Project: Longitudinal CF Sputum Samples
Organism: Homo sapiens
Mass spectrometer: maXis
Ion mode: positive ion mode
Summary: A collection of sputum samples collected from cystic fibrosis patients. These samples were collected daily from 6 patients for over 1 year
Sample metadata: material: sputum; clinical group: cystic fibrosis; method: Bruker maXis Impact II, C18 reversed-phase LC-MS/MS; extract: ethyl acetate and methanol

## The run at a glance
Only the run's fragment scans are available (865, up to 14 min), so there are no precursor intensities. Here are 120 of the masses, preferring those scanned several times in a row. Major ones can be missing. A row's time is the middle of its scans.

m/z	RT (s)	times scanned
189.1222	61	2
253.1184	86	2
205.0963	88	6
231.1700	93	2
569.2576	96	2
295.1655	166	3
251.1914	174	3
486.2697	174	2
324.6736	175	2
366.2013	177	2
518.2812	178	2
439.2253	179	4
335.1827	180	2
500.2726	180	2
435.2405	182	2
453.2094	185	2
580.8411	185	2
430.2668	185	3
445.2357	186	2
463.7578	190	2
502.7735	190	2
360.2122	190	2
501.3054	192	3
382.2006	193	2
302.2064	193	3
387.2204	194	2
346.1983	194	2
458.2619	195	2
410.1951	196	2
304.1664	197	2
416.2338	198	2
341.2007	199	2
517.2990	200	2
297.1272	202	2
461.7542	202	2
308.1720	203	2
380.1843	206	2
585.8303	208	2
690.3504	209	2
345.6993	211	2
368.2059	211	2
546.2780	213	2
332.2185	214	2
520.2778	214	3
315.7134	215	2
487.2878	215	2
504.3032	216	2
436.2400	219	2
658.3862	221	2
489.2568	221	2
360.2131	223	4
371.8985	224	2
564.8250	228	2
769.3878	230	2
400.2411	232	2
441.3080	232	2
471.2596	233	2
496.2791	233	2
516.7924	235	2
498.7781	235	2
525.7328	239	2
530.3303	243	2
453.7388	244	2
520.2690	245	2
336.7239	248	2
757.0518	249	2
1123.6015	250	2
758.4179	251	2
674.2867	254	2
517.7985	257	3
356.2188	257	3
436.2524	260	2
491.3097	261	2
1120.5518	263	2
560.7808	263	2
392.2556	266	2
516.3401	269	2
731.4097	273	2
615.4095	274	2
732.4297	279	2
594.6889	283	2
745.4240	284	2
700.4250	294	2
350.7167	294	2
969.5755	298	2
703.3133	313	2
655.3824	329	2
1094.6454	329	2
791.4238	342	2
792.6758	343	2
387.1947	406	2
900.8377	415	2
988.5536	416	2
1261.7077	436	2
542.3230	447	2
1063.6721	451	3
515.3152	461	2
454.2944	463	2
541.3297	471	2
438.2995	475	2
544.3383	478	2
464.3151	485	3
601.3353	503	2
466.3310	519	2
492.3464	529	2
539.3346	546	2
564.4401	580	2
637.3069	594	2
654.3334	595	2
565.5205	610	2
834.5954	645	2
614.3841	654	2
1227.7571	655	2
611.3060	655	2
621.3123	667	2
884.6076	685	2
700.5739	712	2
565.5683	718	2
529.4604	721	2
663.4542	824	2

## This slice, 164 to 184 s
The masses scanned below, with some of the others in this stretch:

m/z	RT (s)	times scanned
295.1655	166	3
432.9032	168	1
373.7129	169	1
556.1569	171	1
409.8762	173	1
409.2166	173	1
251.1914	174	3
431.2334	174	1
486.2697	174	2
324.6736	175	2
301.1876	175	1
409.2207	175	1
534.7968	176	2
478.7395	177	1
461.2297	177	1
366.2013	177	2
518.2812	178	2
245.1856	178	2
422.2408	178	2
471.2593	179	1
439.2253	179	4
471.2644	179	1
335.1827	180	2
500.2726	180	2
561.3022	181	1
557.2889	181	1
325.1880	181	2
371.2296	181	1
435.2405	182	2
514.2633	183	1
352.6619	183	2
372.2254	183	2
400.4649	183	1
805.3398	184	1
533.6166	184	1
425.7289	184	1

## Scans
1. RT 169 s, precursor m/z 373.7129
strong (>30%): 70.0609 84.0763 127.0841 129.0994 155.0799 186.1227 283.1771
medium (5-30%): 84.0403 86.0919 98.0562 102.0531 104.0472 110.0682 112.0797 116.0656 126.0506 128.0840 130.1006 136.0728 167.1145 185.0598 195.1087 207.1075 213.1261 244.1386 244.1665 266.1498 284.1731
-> No confident match or formula.

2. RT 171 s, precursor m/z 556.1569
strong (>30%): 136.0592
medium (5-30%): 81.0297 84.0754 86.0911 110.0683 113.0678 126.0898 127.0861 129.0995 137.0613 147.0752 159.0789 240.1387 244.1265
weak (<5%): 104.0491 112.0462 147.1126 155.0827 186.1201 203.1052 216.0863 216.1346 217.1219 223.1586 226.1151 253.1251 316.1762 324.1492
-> Ion formula probably C20H27N7O10P+. Confidence 0.59.
Fragment ions:
- 240.1387 C16H18NO+
- 216.1346 C9H18N3O3+
- 155.0827 C5H16O3P+
- 147.1126 C6H15N2O2+
- 147.0752 C5H11N2O3+
- 127.0861 C6H11N2O+
- 104.0491 C7H6N+
Chance of each structure for C20H26N7O10P [M+H]+:
- Cc1cn(C2CC(OP(=O)(O)OCC3OC(n4cnc5c(N)ncnc54)CC3O)C(CO)O2)c(=O)[nH]c1=O 50%
- something else 50%

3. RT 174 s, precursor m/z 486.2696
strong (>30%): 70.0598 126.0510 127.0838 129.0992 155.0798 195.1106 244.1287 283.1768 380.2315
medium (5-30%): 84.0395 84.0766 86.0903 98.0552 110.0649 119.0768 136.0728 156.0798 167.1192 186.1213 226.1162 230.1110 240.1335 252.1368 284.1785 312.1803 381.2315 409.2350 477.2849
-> Fragments with one fitting formula: 156.0798 C11H10N+.

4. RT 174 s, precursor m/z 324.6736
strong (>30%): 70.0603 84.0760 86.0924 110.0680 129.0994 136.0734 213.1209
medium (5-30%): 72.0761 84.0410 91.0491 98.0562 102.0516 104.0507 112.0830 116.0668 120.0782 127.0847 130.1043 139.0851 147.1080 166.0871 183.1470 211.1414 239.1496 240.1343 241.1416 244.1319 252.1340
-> No annotation.

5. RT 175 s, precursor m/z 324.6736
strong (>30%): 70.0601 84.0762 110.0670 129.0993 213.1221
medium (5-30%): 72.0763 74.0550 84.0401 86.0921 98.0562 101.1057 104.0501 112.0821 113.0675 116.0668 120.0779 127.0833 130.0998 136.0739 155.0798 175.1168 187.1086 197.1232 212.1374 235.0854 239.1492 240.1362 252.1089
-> Fragments with one fitting formula: 104.0501 C7H6N+.

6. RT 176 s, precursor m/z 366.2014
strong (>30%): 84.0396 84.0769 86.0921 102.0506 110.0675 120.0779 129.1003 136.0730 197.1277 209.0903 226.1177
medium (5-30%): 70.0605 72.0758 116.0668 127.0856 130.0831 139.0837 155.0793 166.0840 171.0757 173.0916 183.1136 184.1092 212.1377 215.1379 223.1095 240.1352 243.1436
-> Fragments with one fitting formula: 173.0916 C7H13N2O3+, 171.0757 C7H11N2O3+.

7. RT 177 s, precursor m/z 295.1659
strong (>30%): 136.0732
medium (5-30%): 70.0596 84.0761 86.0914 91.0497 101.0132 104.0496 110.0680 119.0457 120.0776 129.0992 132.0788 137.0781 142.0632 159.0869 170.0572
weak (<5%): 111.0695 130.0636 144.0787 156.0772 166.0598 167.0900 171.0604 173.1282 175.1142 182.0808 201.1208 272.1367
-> C15H23N2O4+; most likely C15H22N2O4 as [M+H]+. No structure assigned. This scan alone may not settle the call. Confidence 0.83.
Fragment ions:
- 170.0572 C8H10O4+•
- 119.0457 C3H7N2O3+ loss of C12H16O
- 104.0496 C7H6N+ loss of C8H17NO4
- 91.0497 C2H7N2O2+

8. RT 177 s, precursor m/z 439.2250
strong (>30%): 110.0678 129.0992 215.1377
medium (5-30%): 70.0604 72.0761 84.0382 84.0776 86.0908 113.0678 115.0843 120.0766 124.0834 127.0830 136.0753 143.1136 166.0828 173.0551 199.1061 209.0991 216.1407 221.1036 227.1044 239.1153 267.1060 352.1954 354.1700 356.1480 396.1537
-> Fragments with one fitting formula: 173.0551 C6H9N2O4+.

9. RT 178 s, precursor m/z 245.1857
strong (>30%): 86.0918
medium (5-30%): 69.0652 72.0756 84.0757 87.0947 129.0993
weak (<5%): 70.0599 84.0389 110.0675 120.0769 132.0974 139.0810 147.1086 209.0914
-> Ion formula probably C12H25N2O3+. This scan alone may not settle the call. Much of the strong signal is not assigned to this ion.

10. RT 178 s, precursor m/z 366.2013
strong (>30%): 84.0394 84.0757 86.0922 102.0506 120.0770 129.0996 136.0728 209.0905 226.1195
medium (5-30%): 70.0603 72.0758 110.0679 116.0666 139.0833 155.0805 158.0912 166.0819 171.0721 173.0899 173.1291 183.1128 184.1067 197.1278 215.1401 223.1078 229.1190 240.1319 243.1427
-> Fragments with one fitting formula: 158.0912 C6H12N3O2+.

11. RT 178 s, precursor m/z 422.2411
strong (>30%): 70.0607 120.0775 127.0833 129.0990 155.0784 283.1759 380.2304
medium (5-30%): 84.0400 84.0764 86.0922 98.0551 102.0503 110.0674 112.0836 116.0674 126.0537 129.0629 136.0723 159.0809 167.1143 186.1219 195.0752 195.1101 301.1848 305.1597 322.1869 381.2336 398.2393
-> C20H32N5O5+; most likely C20H31N5O5 as [M+H]+. No structure assigned.

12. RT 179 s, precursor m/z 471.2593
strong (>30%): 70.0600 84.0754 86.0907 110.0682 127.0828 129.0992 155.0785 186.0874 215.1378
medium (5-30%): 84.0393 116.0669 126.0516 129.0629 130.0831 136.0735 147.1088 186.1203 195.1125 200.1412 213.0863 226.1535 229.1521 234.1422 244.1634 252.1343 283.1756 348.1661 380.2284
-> Ion formula probably C20H35N6O7+. This scan alone may not settle the call.

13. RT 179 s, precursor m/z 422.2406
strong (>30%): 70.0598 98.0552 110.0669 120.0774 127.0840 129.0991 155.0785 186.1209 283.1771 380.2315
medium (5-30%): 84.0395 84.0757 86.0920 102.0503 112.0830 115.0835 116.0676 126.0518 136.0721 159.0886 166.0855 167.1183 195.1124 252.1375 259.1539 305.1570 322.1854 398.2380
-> C20H32N5O5+; most likely C20H31N5O5 as [M+H]+. No structure assigned.

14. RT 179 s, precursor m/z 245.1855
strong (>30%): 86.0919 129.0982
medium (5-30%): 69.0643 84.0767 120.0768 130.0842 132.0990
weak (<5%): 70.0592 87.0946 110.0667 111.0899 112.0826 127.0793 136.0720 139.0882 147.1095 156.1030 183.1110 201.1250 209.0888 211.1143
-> Ion formula probably C12H25N2O3+. This scan alone may not settle the call. Much of the strong signal is not assigned to this ion.

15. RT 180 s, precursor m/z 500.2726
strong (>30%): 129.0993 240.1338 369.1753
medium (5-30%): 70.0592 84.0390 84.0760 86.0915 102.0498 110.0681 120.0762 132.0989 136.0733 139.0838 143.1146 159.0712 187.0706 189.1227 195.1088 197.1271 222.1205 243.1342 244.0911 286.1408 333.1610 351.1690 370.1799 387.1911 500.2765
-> Ion formula probably C22H38N5O8+. This scan alone may not settle the call. Confidence 0.60.
Fragment ions:
- 387.1911 C21H27N2O5+
- 369.1753 C16H25N4O6+ loss of C6H13NO2
- 351.1690 C21H23N2O3+
- 244.0911 C9H14N3O5+
- 243.1342 C11H19N2O4+
- 240.1338 C11H18N3O3+
- 197.1271 C10H17N2O2+
- 195.1088 C5H15N4O4+
- 189.1227 C8H17N2O3+
- 187.0706 C7H11N2O4+

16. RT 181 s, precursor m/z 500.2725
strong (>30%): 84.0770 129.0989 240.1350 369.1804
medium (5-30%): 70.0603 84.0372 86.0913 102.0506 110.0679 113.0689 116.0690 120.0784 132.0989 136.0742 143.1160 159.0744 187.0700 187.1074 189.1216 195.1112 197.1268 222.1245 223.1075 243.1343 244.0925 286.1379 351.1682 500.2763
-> Ion formula probably C22H38N5O8+. This scan alone may not settle the call. Confidence 0.67.
Fragment ions:
- 500.2763 C22H38N5O8+ precursor
- 369.1804 C21H25N2O4+
- 286.1379 C12H20N3O5+
- 244.0925 C9H14N3O5+
- 243.1343 C11H19N2O4+
- 223.1075 C11H15N2O3+
- 197.1268 C8H15N5O+•
- 187.1074 C8H15N2O3+
- 187.0700 C7H11N2O4+

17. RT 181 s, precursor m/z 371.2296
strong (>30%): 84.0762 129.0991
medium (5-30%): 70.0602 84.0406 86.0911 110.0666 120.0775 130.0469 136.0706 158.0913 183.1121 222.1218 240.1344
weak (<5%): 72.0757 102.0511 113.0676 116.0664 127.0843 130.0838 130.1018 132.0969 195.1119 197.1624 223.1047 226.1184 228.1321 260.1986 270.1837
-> Ion formula probably C17H31N4O5+. The call may need more than this one scan.

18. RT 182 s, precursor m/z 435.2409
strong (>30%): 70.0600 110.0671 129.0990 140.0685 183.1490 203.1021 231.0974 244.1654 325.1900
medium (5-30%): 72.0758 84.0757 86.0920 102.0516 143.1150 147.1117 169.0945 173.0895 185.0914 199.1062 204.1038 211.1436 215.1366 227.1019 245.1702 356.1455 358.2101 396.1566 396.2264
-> Fragments with one fitting formula: 147.1117 C6H15N2O2+.

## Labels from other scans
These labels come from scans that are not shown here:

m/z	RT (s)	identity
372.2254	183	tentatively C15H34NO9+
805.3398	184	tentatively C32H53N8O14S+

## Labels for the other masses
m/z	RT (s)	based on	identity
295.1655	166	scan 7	probably C15H22N2O4 [M+H]+
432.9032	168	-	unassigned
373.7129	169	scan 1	unassigned
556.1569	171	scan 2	tentatively C20H27N7O10P+
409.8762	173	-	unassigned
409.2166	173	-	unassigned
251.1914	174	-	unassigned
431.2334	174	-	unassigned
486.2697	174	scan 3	unassigned
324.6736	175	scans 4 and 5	unassigned
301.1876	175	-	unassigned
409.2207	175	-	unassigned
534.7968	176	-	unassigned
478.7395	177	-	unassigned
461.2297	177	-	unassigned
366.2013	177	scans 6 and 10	unassigned
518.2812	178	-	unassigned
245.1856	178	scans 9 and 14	tentatively C12H25N2O3+ (the spectrum may be mixed)
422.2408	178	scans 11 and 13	probably C20H31N5O5 [M+H]+
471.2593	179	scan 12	tentatively C20H35N6O7+
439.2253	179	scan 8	unassigned
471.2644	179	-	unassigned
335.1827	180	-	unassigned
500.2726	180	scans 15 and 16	tentatively C22H38N5O8+
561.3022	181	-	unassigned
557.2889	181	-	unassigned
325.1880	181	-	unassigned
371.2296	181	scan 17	tentatively C17H31N4O5+
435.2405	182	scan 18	unassigned
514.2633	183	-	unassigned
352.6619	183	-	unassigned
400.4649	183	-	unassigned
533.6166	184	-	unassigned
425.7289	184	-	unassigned